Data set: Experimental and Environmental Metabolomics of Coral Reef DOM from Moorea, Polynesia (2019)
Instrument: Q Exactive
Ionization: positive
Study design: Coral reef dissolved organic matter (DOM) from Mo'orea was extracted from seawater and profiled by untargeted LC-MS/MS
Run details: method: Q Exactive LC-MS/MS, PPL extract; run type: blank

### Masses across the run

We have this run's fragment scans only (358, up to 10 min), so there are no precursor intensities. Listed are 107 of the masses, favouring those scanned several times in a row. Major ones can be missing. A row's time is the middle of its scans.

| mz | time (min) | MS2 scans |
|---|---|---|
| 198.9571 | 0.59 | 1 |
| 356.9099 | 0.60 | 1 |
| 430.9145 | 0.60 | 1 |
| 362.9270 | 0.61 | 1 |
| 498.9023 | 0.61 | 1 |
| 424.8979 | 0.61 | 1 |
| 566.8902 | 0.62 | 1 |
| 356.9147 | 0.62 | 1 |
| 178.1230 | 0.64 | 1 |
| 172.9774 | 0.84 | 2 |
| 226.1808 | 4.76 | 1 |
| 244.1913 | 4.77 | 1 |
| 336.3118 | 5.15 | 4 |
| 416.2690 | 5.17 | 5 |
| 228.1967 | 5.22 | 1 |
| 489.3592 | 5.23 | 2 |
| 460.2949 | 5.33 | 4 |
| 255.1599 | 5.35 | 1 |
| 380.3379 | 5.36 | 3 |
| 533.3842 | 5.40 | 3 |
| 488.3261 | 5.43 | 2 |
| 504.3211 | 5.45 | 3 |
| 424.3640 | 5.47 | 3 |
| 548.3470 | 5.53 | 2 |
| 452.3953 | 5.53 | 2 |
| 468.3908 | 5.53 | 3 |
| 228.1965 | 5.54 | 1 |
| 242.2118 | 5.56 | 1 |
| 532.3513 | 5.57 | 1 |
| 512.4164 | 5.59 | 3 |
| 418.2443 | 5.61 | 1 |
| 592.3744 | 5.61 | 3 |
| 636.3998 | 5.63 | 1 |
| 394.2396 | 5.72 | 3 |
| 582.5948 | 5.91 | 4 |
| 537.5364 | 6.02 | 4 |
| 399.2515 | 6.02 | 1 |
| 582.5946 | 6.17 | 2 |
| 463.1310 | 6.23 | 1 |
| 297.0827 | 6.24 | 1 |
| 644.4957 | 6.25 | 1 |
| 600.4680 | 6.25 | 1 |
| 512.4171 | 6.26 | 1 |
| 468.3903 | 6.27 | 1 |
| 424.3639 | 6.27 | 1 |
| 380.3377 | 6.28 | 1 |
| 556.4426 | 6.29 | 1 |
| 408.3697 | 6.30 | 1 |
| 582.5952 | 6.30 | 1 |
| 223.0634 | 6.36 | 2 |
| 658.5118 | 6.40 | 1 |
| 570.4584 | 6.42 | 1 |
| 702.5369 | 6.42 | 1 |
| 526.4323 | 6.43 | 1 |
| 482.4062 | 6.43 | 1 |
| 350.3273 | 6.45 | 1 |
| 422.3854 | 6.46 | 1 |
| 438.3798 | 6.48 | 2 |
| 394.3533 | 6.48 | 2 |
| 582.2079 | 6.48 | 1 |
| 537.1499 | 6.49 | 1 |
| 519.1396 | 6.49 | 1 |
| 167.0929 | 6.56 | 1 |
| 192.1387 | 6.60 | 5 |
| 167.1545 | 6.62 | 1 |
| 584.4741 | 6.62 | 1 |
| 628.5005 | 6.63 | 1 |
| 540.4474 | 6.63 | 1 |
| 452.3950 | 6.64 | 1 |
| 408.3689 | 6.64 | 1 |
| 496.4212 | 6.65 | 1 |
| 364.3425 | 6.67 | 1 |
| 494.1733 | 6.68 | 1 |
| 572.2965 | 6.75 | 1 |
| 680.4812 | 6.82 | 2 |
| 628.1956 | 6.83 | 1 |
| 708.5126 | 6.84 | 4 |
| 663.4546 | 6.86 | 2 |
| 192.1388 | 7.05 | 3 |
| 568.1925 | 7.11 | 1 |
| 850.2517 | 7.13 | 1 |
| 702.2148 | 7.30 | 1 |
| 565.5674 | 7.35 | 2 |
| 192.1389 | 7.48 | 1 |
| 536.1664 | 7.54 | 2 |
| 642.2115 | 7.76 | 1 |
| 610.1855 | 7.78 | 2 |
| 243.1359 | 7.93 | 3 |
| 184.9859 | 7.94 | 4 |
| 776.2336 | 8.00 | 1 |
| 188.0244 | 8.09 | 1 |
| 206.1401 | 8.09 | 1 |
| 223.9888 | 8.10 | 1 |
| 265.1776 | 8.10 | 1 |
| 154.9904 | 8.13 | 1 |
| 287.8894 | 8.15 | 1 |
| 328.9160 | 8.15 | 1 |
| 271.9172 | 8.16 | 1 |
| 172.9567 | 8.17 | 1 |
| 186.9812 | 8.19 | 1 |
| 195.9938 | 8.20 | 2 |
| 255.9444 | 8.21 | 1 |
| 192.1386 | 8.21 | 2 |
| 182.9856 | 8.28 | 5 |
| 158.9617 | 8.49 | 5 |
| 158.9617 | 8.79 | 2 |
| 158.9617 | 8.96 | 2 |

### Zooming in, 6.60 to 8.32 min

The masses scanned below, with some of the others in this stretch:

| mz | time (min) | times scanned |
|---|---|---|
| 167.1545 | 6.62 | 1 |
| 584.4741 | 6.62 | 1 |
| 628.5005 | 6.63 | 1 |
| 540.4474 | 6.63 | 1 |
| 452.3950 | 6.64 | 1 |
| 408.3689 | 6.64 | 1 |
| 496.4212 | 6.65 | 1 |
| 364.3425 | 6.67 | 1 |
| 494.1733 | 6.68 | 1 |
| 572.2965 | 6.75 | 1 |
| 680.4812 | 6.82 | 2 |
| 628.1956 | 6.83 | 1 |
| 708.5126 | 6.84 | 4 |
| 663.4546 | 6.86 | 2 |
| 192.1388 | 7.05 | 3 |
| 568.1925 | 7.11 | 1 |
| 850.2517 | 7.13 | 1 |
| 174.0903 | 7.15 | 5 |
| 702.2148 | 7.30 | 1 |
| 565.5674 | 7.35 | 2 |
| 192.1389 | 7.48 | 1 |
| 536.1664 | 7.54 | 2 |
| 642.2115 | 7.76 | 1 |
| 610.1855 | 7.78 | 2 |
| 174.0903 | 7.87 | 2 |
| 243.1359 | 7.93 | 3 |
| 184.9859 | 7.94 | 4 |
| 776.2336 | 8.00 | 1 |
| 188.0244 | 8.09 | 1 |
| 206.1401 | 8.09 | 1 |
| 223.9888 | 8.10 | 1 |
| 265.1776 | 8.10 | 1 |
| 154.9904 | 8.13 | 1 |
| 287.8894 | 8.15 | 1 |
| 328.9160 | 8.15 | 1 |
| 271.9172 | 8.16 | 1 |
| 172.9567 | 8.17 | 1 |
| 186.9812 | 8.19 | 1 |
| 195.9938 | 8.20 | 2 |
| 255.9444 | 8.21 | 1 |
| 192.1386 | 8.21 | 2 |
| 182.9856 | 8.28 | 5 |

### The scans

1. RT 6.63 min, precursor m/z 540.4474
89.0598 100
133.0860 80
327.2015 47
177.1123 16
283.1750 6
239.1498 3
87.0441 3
Tentatively CCCCCCCCCCCCCCOCCOCCOCCOCCOCCOCCOCCO or a related isomer (C28H58O8, [M+NH4]+). Likely class: Organooxygen compounds.
Assigned peaks:
- m/z 327.2015 C14H31O8+
- m/z 283.1750 C12H27O7+

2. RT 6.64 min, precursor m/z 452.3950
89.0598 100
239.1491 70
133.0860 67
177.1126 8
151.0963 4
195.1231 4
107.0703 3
Likely CCCCCCCCCCCCCCOCCOCCOCCOCCOCCO or a close isomer (C24H50O6, [M+NH4]+). Likely class: Organooxygen compounds.
Assigned peaks:
- m/z 239.1491 C10H23O6+
- m/z 195.1231 C8H19O5+
- m/z 151.0963 C6H15O4+

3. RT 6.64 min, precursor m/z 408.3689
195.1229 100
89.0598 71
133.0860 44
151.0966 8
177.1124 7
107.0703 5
Tentatively 2-[2-[2-(2-tetradecoxyethoxy)ethoxy]ethoxy]ethanol, CCCCCCCCCCCCCCOCCOCCOCCOCCO or a related isomer (C22H46O5, [M+NH4]+). Likely class: Organooxygen compounds.
Assigned peaks:
- m/z 195.1229 C8H19O5+
- m/z 151.0966 C6H15O4+
- m/z 107.0703 C4H11O3+

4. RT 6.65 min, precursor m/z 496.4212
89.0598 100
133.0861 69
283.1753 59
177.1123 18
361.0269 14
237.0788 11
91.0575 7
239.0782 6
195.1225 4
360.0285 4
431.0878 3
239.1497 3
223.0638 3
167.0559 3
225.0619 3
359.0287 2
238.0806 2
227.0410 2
Likely formula C26H54O7 ([M+NH4]+, ion C26H58NO7+).
Assigned peaks:
- m/z 283.1753 C12H27O7+
- m/z 195.1225 C8H19O5+

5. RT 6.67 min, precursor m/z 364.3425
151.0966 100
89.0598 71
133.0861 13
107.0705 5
Tentatively 2-[2-(2-tetradecoxyethoxy)ethoxy]ethanol, CCCCCCCCCCCCCCOCCOCCOCCO or a related isomer (C20H42O4, [M+NH4]+). Likely class: Organooxygen compounds.
Assigned peaks:
- m/z 151.0966 C6H15O4+
- m/z 107.0705 C4H11O3+

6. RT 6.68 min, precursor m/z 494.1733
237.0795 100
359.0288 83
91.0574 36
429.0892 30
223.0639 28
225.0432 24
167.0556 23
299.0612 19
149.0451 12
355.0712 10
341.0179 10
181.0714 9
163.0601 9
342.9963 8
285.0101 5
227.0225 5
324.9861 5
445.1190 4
Reads as siloxane background ion.

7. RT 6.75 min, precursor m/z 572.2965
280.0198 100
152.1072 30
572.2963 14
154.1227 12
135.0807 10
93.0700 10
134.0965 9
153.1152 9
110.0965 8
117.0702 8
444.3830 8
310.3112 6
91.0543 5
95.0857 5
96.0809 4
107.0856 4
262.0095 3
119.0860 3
Small ions: 134.0965 C9H12N+, 117.0702 C9H9+, 110.0965 C7H12N+, 93.0700 C7H9+. Ranked ion formulas (unconfirmed): C26H48NNaO9P+, score 0.10.

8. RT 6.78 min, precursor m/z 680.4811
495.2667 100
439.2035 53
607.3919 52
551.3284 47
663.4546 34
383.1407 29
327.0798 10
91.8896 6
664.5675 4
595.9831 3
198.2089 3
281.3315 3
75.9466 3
[M+NH4]+ of C42H63O4P, probably Tris(2,4-di-tert-butylphenyl)phosphate, CC(C)(C)c1ccc(OP(=O)(Oc2ccc(C(C)(C)C)cc2C(C)(C)C)Oc2ccc(C(C)(C)C)cc2C(C)(C)C)c(C(C)(C)C)c1. Likely class: Organic phosphoric acids and derivatives.
Assigned peaks:
- m/z 663.4546 C42H64O4P+ loss of NH3
- m/z 607.3919 C38H56O4P+ loss of C4H11N
- m/z 551.3284 C34H48O4P+
- m/z 495.2667 C30H40O4P+
- m/z 439.2035 C26H32O4P+
- m/z 383.1407 C22H24O4P+
Structure candidates for C42H63O4P [M+NH4]+, most likely first:
- Tris(2,4-di-tert-butylphenyl)phosphate, CC(C)(C)c1ccc(OP(=O)(Oc2ccc(C(C)(C)C)cc2C(C)(C)C)Oc2ccc(C(C)(C)C)cc2C(C)(C)C)c(C(C)(C)C)c1: 84%
- something else: 16%

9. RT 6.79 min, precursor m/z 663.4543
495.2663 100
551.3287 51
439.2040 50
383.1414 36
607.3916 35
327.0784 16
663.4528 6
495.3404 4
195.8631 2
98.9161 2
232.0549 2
Appears at about the same time as scan 8, and the two masses fit one molecule, C42H63O4P, as [M+NH4]+ there and [M+H]+ here. [M+H]+ of Tris(2,4-di-tert-butylphenyl)phosphate (C42H63O4P); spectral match. CC(C)(C)c1ccc(OP(=O)(Oc2ccc(C(C)(C)C)cc2C(C)(C)C)Oc2ccc(C(C)(C)C)cc2C(C)(C)C)c(C(C)(C)C)c1 No standard was run, so an isomer is possible.
Assigned peaks:
- m/z 663.4528 C42H64O4P+ precursor
- m/z 607.3916 C38H56O4P+ loss of C4H8
- m/z 551.3287 C34H48O4P+
- m/z 495.2663 C30H40O4P+
- m/z 439.2040 C26H32O4P+
- m/z 383.1414 C22H24O4P+

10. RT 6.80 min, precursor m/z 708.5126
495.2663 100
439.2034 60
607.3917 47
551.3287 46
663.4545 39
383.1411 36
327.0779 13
Precursor loses C2H7N to 663.4545. Ranked ion formulas (unconfirmed): C44H71NO4P+, score 0.12.

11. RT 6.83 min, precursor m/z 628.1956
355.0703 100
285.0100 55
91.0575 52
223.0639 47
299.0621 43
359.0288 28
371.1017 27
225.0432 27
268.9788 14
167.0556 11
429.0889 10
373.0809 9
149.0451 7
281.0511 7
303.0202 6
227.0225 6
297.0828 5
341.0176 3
Reads as siloxane background ion.

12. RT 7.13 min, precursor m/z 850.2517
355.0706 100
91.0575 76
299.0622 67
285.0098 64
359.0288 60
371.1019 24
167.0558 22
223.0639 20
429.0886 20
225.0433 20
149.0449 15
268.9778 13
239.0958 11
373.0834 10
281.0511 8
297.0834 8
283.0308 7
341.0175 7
Reads as siloxane background ion.

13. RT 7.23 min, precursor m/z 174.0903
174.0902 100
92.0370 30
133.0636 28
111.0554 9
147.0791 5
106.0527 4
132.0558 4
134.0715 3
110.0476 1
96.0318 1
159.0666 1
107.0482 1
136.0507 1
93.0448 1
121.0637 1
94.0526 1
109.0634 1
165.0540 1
Precursor loses HCN to 147.0791.

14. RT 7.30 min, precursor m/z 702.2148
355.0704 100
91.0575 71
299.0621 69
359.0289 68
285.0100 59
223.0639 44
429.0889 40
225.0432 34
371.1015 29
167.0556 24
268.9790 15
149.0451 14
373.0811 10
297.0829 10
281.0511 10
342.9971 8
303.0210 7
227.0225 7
Reads as siloxane background ion.

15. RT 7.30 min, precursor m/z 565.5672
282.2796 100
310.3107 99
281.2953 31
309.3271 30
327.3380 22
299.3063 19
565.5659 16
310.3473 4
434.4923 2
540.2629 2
Likely N-[2-(hexadecanoylamino)ethyl]octadecanamide, CCCCCCCCCCCCCCCCCC(=O)NCCNC(=O)CCCCCCCCCCCCCCC or a close isomer (C36H72N2O2, [M+H]+). Likely class: Fatty Acyls.
Assigned peaks:
- m/z 565.5659 C36H73N2O2+ precursor
- m/z 327.3380 C20H43N2O+
- m/z 310.3107 C20H40NO+
- m/z 309.3271 C20H41N2+
- m/z 299.3063 C18H39N2O+
- m/z 282.2796 C18H36NO+
- m/z 281.2953 C18H37N2+

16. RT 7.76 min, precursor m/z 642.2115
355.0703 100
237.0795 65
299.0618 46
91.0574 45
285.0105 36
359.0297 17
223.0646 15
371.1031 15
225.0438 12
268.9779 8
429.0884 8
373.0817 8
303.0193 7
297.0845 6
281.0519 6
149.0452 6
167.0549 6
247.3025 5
Reads as siloxane background ion.

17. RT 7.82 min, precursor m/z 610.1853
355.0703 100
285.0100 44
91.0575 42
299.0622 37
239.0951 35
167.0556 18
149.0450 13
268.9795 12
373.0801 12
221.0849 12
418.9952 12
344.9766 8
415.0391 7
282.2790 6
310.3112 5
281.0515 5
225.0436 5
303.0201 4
Reads as siloxane background ion.

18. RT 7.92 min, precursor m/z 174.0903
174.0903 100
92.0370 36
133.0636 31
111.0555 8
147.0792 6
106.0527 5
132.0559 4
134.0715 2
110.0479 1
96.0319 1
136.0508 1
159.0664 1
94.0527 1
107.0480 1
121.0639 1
Precursor loses HCN to 147.0792.

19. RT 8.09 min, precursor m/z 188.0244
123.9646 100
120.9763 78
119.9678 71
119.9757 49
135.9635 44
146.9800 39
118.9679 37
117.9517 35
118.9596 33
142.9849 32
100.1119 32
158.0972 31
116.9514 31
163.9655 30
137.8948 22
Reads as inorganic or metal-containing ion.

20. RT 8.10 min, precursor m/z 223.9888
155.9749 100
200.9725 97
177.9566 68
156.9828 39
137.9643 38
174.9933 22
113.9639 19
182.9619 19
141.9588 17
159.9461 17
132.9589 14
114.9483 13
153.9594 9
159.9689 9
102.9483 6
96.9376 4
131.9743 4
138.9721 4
Reads as inorganic or metal-containing ion.

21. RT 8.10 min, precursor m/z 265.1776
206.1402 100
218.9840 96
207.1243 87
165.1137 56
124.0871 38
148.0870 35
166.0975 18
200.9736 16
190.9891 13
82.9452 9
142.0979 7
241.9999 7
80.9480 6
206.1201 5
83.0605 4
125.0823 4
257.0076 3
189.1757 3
Small ions: 166.0975 C8H12N3O+, 148.0870 C8H10N3+.

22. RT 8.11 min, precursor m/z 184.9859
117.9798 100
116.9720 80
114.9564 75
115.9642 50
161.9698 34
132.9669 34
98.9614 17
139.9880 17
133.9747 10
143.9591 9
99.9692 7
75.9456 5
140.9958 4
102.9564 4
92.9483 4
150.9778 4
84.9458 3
Reads as inorganic or metal-containing ion.

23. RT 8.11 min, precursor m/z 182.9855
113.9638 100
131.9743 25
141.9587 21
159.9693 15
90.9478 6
Reads as inorganic or metal-containing ion.

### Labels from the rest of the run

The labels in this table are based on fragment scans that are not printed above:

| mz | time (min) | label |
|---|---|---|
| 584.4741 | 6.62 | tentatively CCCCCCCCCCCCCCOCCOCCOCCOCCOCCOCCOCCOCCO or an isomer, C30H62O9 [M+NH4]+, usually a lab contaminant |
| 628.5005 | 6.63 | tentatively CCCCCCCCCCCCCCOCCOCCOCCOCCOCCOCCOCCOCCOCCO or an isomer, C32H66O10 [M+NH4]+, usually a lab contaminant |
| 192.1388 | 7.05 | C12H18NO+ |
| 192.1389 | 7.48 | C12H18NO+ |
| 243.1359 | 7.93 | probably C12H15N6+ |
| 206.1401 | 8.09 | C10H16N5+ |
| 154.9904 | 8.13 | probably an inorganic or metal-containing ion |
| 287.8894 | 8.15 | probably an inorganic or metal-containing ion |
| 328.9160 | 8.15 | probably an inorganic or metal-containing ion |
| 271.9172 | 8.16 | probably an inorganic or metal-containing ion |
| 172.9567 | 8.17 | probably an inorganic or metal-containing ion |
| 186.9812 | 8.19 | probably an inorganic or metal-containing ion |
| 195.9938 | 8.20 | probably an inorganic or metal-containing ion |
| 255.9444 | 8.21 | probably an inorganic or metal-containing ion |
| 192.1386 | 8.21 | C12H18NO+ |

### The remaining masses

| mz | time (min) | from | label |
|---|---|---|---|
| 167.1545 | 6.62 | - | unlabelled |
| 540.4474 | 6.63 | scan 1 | tentatively CCCCCCCCCCCCCCOCCOCCOCCOCCOCCOCCOCCO or an isomer, C28H58O8 [M+NH4]+, usually a lab contaminant |
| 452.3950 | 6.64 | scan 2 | likely CCCCCCCCCCCCCCOCCOCCOCCOCCOCCO or an isomer, C24H50O6 [M+NH4]+, usually a lab contaminant |
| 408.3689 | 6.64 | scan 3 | tentatively 2-[2-[2-(2-tetradecoxyethoxy)ethoxy]ethoxy]ethanol or an isomer, C22H46O5 [M+NH4]+, usually a lab contaminant |
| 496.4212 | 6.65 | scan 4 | probably C26H54O7 [M+NH4]+, in a PEG-type series, so probably a contaminant |
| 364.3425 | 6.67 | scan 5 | tentatively 2-[2-(2-tetradecoxyethoxy)ethoxy]ethanol or an isomer, C20H42O4 [M+NH4]+, usually a lab contaminant |
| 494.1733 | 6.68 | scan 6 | probably a siloxane background ion |
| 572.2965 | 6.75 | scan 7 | unlabelled |
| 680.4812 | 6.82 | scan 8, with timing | probably [M+NH4]+ of the molecule that gives 663.4546 (putatively Tris(2,4-di-tert-butylphenyl)phosphate), usually a lab contaminant |
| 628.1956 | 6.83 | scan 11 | probably a siloxane background ion |
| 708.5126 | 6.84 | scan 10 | unlabelled |
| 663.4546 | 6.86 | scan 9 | putatively Tris(2,4-di-tert-butylphenyl)phosphate, C42H63O4P [M+H]+, usually a lab contaminant |
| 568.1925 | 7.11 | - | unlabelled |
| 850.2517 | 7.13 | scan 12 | probably a siloxane background ion |
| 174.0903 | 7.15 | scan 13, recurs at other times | unlabelled (perhaps background, or a peak's tail) |
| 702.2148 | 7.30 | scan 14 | probably a siloxane background ion |
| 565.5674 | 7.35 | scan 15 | likely N-[2-(hexadecanoylamino)ethyl]octadecanamide or an isomer, C36H72N2O2 [M+H]+, usually a lab contaminant |
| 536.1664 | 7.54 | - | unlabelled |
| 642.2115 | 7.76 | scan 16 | probably a siloxane background ion |
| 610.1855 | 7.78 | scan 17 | probably a siloxane background ion |
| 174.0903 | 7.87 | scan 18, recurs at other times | unlabelled (perhaps background, or a peak's tail) |
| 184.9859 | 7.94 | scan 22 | probably an inorganic or metal-containing ion |
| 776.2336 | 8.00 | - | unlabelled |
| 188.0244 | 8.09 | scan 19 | probably an inorganic or metal-containing ion |
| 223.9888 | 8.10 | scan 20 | probably an inorganic or metal-containing ion |
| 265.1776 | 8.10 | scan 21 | unlabelled |
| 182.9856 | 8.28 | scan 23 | probably an inorganic or metal-containing ion |

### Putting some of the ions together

- At 6.86 min, 2 masses probably come from one molecule, putatively Tris(2,4-di-tert-butylphenyl)phosphate (C42H63O4P), usually a lab contaminant: 663.4546 [M+H]+ and 680.4812 [M+NH4]+.